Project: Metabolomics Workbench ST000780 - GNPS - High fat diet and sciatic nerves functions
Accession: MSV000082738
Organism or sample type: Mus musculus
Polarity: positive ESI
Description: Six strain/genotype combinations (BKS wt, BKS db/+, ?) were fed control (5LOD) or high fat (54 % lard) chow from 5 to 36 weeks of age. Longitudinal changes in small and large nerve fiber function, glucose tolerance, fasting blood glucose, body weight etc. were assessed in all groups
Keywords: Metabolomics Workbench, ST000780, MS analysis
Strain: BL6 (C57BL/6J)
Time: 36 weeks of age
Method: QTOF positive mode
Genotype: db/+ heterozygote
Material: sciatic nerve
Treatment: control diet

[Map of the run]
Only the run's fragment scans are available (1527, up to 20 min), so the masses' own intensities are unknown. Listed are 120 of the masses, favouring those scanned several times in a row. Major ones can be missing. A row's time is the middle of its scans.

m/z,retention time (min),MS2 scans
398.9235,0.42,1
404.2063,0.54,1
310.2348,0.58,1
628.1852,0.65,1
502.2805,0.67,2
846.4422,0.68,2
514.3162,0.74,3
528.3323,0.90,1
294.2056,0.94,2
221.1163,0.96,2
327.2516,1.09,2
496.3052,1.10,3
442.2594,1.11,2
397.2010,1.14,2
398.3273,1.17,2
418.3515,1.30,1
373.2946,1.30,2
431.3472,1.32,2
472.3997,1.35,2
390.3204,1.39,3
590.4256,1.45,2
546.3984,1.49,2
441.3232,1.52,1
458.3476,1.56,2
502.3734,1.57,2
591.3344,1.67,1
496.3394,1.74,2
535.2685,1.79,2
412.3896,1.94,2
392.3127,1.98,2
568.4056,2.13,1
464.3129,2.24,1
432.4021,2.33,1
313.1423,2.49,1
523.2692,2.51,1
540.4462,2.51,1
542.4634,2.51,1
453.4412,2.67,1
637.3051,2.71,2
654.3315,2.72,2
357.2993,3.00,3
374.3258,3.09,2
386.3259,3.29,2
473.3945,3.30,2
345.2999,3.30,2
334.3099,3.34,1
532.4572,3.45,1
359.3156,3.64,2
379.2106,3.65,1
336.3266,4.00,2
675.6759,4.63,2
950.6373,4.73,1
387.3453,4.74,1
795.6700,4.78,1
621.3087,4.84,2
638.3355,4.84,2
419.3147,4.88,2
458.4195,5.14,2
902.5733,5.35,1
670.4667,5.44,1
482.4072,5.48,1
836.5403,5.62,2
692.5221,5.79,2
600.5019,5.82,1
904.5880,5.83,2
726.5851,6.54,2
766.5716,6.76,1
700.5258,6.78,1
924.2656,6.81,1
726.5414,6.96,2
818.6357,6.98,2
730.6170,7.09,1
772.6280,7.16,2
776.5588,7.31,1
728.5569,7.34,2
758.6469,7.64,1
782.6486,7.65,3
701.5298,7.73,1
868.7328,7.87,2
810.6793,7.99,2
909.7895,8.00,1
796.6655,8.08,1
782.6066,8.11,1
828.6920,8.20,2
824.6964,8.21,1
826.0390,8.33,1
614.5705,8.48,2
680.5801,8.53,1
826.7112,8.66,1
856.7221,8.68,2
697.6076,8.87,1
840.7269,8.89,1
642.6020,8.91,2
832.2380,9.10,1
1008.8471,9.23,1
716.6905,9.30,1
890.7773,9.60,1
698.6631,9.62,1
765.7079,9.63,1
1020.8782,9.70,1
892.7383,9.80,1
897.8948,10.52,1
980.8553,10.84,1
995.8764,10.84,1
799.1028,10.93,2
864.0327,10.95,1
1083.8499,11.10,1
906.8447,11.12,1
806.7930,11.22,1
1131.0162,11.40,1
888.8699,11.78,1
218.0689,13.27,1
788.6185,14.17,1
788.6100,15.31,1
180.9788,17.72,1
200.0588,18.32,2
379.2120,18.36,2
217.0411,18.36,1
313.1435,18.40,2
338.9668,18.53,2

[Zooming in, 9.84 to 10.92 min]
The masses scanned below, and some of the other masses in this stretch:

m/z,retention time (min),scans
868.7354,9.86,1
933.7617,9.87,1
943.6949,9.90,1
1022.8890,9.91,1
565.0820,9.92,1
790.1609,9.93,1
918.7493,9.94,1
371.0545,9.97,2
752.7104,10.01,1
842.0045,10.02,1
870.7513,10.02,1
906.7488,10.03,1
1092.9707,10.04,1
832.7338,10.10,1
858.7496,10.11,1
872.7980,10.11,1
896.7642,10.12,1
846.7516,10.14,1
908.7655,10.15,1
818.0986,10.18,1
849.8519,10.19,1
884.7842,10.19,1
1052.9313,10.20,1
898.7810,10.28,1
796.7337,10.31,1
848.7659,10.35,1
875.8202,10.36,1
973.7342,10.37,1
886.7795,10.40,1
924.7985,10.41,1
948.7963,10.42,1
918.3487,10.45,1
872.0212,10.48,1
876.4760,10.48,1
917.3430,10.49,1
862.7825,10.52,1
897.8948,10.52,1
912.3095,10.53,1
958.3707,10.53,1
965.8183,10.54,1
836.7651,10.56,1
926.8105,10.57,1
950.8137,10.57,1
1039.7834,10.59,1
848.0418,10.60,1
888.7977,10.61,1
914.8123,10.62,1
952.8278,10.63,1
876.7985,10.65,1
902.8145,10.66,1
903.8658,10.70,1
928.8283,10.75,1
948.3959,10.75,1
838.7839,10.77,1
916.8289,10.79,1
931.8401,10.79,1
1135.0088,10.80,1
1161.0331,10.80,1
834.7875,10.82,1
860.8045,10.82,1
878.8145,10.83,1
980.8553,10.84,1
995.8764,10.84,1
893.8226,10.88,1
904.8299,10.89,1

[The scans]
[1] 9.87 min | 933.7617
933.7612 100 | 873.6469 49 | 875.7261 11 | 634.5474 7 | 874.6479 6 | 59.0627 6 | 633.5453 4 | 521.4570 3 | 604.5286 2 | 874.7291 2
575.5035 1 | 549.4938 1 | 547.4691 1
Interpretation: Ion formula C59H101N2O6+; adduct and structure open. Another ion of the same compound would help confirm this.

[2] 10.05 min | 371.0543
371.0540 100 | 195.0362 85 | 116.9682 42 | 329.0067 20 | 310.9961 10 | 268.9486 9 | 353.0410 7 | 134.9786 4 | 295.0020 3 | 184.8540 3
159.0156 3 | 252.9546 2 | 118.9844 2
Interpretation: Reads as metal adduct ion.

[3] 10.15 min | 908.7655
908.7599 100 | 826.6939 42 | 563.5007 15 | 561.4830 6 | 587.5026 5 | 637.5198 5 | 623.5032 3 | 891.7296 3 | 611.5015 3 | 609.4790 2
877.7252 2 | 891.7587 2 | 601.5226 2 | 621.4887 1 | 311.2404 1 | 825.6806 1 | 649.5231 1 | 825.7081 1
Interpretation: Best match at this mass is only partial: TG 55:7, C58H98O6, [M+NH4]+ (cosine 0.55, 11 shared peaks). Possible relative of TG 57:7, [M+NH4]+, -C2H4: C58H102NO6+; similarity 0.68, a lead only. Formula: undetermined.

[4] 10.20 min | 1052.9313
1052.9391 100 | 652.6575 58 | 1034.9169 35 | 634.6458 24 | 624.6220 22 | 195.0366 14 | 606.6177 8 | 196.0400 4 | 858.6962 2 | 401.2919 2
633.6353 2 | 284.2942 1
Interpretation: Ion C64H124NO9+, likely [M+H]+ of C64H123NO9; structure open. What was isolated is the M+2 isotope of that ion.

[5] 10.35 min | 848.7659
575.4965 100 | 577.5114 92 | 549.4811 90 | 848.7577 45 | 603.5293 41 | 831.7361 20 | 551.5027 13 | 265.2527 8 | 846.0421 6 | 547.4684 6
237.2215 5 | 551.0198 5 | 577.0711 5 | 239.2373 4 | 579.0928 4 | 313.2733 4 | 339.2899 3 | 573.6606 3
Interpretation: Ion formula C53H102NO6+; adduct and structure open.
Annotated peaks: 551.5027 C35H67O4+; 265.2527 C18H33O+; 239.2373 C16H31O+; 237.2215 C16H29O+

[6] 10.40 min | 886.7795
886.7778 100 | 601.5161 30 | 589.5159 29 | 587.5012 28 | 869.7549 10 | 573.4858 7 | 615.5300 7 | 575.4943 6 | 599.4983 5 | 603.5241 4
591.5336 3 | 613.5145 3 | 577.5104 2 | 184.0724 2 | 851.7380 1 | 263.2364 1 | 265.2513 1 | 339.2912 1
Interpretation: Lipid: TG 53:4 (C56H100O6, [M+NH4]+).
Annotated peaks: 886.7778 C56H104NO6+ (precursor); 869.7549 C56H101O6+; 601.5161 C39H69O4+; 591.5336 C38H71O4+; 589.5159 C38H69O4+; 587.5012 C38H67O4+; 573.4858 C37H65O4+; 263.2364 C18H31O+

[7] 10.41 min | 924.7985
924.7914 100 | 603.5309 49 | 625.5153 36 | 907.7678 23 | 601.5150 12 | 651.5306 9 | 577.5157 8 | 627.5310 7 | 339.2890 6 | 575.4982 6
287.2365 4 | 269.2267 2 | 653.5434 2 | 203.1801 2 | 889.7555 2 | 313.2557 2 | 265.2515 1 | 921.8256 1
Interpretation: The ion is best explained as C59H106NO6+.
Annotated peaks: 627.5310 C41H71O4+; 577.5157 C37H69O4+; 339.2890 C21H39O3+; 287.2365 C20H31O+; 269.2267 C20H29+; 203.1801 C15H23+

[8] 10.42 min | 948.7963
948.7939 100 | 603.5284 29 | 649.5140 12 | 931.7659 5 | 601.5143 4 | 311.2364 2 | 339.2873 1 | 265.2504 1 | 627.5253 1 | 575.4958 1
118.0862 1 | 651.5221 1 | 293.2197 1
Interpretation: The ion is best explained as C61H106NO6+.
Annotated peaks: 948.7939 C61H106NO6+ (precursor); 311.2364 C22H31O+

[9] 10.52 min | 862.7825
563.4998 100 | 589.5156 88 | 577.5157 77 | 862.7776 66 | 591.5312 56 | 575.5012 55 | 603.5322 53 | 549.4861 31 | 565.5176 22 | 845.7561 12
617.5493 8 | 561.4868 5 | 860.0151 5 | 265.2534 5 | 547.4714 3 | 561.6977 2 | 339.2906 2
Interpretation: Lipid: TG 51:2 (C54H100O6, [M+NH4]+).
Annotated peaks: 862.7776 C54H104NO6+ (precursor); 845.7561 C54H101O6+; 617.5493 C40H73O4+; 603.5322 C39H71O4+; 591.5312 C38H71O4+; 589.5156 C38H69O4+; 577.5157 C37H69O4+; 575.5012 C37H67O4+; 565.5176 C36H69O4+; 561.4868 C36H65O4+; 549.4861 C35H65O4+; 265.2534 C18H33O+

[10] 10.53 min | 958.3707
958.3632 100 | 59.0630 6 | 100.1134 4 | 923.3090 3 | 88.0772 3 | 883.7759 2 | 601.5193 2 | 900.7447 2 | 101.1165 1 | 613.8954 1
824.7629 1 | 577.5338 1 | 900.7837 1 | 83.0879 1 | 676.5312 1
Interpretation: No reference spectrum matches. Formula: undetermined. By mass alone: 100.1134 C6H14N+, 88.0772 C4H10NO+.

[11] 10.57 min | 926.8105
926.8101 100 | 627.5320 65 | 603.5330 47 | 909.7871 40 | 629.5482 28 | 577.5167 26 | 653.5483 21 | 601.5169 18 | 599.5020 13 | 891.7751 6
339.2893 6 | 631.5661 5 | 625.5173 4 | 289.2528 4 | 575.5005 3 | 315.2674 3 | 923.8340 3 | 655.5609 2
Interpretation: Level 3: TG 56:5 | C59H104O6 | [M+NH4]+.
Annotated peaks: 926.8101 C59H108NO6+ (precursor); 909.7871 C59H105O6+; 891.7751 C59H103O5+; 653.5483 C43H73O4+; 631.5661 C41H75O4+; 629.5482 C41H73O4+; 627.5320 C41H71O4+; 625.5173 C41H69O4+; 603.5330 C39H71O4+; 601.5169 C39H69O4+; 599.5020 C39H67O4+; 577.5167 C37H69O4+; 575.5005 C37H67O4+; 339.2893 C21H39O3+; 315.2674 C22H35O+; 289.2528 C20H33O+

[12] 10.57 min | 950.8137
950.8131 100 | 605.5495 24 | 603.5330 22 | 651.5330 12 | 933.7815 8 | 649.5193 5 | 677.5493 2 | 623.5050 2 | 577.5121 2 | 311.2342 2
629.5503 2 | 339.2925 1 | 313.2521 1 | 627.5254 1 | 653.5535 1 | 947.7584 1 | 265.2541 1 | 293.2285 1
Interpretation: Ion formula C61H108NO6+; adduct and structure open.
Annotated peaks: 950.8131 C61H108NO6+ (precursor); 677.5493 C45H73O4+; 653.5535 C43H73O4+; 651.5330 C43H71O4+; 649.5193 C43H69O4+; 629.5503 C41H73O4+; 623.5050 C41H67O4+; 605.5495 C39H73O4+; 603.5330 C39H71O4+; 313.2521 C22H33O+

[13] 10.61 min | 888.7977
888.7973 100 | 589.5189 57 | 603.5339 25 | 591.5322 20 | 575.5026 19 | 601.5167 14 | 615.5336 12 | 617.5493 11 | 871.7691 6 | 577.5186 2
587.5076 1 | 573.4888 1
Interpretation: triacylglycerol; TG 53:3; C56H102O6; [M+NH4]+.
Annotated peaks: 888.7973 C56H106NO6+ (precursor); 617.5493 C40H73O4+; 615.5336 C40H71O4+; 603.5339 C39H71O4+; 601.5167 C39H69O4+; 591.5322 C38H71O4+; 589.5189 C38H69O4+; 575.5026 C37H67O4+

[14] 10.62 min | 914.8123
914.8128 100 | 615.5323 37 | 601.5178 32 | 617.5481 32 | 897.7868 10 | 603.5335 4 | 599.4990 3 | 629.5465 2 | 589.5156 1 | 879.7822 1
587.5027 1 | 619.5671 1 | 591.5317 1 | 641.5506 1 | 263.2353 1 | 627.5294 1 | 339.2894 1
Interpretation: Lipid: TG 55:4 (C58H104O6, [M+NH4]+). Sum composition; the individual chains are not resolved.
Annotated peaks: 914.8128 C58H108NO6+ (precursor); 897.7868 C58H105O6+; 617.5481 C40H73O4+; 615.5323 C40H71O4+; 603.5335 C39H71O4+; 601.5178 C39H69O4+

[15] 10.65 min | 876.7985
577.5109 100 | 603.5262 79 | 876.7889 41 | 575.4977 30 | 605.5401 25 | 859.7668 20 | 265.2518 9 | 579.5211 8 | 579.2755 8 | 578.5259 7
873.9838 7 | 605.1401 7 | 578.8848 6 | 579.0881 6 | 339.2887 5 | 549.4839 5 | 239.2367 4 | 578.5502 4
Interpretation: Ion formula C55H106NO6+; adduct and structure open.
Annotated peaks: 339.2887 C21H39O3+; 265.2518 C18H33O+

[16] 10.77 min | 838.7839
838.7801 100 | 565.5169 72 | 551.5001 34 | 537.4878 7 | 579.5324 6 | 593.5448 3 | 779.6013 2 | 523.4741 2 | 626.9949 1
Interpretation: Lipid: TG 49:0 (C52H100O6, [M+NH4]+).
Annotated peaks: 838.7801 C52H104NO6+ (precursor); 579.5324 C37H71O4+; 565.5169 C36H69O4+; 537.4878 C34H65O4+

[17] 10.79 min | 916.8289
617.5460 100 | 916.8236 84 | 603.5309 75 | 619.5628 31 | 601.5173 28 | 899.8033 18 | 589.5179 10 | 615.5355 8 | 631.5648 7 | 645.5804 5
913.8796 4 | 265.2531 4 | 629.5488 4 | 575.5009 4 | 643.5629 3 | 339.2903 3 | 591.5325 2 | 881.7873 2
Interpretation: triacylglycerol; TG 55:3; C58H106O6; [M+NH4]+.
Annotated peaks: 899.8033 C58H107O6+; 645.5804 C42H77O4+; 631.5648 C41H75O4+; 619.5628 C40H75O4+; 615.5355 C40H71O4+; 601.5173 C39H69O4+; 589.5179 C38H69O4+

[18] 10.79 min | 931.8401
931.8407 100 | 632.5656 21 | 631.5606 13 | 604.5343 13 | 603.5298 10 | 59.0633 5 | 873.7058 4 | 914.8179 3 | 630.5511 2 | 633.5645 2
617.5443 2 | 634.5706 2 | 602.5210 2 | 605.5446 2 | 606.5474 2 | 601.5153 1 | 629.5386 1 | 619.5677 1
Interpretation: Ion formula C58H111N2O6+; adduct and structure open. Another ion of the same compound would help confirm this.
Annotated peaks: 931.8407 C58H111N2O6+ (precursor); 914.8179 C58H108NO6+; 632.5656 C40H74NO4+; 631.5606 C36H75N2O6+; 630.5511 C40H72NO4+; 617.5443 C35H73N2O6+; 606.5474 C38H72NO4+; 605.5446 C34H73N2O6+; 604.5343 C38H70NO4+; 603.5298 C34H71N2O6+; 601.5153 C34H69N2O6+

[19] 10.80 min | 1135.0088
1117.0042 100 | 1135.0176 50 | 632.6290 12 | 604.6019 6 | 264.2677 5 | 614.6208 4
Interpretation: Tentative composition C70H134NO9+. What was isolated is the M+2 isotope of that ion.

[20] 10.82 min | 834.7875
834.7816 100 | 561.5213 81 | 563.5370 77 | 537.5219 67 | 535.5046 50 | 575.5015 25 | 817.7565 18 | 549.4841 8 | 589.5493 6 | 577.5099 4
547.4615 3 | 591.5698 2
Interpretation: Level 4: C53H104NO5+.
Annotated peaks: 563.5370 C37H71O3+; 561.5213 C37H69O3+; 537.5219 C35H69O3+

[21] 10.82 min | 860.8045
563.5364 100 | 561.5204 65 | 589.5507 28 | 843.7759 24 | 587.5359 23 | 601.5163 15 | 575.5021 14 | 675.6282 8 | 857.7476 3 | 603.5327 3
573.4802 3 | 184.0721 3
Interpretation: Ion formula C55H106NO5+; adduct and structure open. This scan alone may not settle the call.

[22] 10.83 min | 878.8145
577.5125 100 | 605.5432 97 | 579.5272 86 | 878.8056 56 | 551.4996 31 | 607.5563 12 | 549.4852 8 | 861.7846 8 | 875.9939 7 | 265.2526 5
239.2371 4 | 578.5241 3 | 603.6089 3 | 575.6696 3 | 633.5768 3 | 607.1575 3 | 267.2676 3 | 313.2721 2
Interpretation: Precursor ion composition C55H108NO6+; no structure assigned.
Annotated peaks: 549.4852 C35H65O4+; 265.2526 C18H33O+

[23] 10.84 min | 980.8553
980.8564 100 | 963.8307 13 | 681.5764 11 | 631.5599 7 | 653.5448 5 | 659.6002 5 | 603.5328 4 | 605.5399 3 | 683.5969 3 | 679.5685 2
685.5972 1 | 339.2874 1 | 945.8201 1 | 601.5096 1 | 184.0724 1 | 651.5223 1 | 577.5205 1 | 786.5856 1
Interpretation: Formula only (level 4): ion C63H114NO6+; adduct uncertain.
Annotated peaks: 980.8564 C63H114NO6+ (precursor); 683.5969 C45H79O4+; 679.5685 C45H75O4+; 659.6002 C43H79O4+; 603.5328 C39H71O4+; 577.5205 C37H69O4+

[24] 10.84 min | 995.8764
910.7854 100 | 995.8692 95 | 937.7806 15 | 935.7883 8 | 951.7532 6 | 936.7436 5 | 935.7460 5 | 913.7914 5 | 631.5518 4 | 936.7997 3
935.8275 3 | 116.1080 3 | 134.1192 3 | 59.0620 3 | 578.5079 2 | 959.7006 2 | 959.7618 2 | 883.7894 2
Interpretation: Tentative composition C63H115N2O6+. Another ion of the same compound would help confirm this.
Annotated peaks: 995.8692 C63H115N2O6+ (precursor); 910.7854 C58H104NO6+

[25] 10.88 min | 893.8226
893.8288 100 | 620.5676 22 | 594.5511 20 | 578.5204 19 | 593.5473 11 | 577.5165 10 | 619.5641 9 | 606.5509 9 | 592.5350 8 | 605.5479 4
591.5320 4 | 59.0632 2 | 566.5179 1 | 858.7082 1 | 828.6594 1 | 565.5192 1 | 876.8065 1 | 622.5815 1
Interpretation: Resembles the [M+NH4]+ spectrum of TG 51:1 (m/z 864.8015); the precursor differs by +CH3N. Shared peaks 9, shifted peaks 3. Formula C55H105NO6, [M+NH4]+. The formula is firmer than the structure.
Annotated peaks: 893.8288 C55H109N2O6+ (precursor); 622.5815 C39H76NO4+; 606.5509 C38H72NO4+; 592.5350 C37H70NO4+; 578.5204 C36H68NO4+; 566.5179 C35H68NO4+; 565.5192 C36H69O4+

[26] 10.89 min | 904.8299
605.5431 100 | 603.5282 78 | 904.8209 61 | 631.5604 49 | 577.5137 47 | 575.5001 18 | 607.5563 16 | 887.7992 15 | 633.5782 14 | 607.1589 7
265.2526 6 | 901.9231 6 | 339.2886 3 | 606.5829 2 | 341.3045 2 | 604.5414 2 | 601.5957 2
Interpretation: Formula only (level 4): ion C57H110NO6+; adduct uncertain.
Annotated peaks: 633.5782 C41H77O4+; 575.5001 C37H67O4+; 265.2526 C18H33O+

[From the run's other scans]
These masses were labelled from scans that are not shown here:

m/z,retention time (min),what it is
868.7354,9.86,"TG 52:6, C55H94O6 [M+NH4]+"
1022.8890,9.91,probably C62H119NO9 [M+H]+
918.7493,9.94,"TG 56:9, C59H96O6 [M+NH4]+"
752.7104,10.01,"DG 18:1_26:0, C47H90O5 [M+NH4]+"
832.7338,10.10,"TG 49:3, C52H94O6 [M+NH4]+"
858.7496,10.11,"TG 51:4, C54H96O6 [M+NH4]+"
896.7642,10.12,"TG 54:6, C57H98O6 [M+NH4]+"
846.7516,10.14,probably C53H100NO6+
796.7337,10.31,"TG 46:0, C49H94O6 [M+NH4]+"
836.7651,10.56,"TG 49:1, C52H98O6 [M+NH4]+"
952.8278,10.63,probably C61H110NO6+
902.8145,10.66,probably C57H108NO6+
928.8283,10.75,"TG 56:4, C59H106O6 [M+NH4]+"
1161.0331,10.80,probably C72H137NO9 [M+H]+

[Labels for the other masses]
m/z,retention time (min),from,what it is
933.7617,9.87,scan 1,probably C59H101N2O6+
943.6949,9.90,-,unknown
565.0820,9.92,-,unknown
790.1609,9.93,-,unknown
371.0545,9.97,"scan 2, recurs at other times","probably a metal adduct ion (perhaps background, or a peak's tail)"
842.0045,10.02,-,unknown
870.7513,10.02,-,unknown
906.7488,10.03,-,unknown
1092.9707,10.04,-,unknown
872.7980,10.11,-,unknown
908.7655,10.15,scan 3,unknown
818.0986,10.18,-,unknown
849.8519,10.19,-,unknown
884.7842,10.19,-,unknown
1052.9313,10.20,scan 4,perhaps an isotope peak of C64H124NO9+
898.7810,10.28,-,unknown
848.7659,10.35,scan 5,C53H102NO6+
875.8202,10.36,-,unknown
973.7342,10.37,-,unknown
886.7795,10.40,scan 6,"TG 53:4, C56H100O6 [M+NH4]+"
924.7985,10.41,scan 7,C59H106NO6+
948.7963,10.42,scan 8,C61H106NO6+
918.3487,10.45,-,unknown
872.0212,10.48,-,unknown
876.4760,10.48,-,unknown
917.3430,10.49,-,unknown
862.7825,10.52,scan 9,"TG 51:2, C54H100O6 [M+NH4]+"
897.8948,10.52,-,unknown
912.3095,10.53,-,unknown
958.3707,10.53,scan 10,unknown
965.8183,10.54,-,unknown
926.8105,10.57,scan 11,"TG 56:5, C59H104O6 [M+NH4]+"
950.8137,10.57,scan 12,C61H108NO6+
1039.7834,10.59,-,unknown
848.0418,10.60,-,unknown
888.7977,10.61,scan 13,"TG 53:3, C56H102O6 [M+NH4]+"
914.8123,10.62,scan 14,"TG 55:4, C58H104O6 [M+NH4]+"
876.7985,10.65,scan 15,C55H106NO6+
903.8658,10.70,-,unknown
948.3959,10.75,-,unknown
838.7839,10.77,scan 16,"TG 49:0, C52H100O6 [M+NH4]+"
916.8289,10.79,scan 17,"TG 55:3, C58H106O6 [M+NH4]+"
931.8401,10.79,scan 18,probably C58H111N2O6+
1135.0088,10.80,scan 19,perhaps an isotope peak of C70H134NO9+
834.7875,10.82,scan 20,C53H104NO5+
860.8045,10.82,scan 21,probably C55H106NO5+
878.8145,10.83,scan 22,C55H108NO6+
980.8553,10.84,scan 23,C63H114NO6+
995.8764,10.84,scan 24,tentatively C63H115N2O6+
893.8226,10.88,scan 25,probably C55H105NO6 [M+NH4]+
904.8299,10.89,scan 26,C57H110NO6+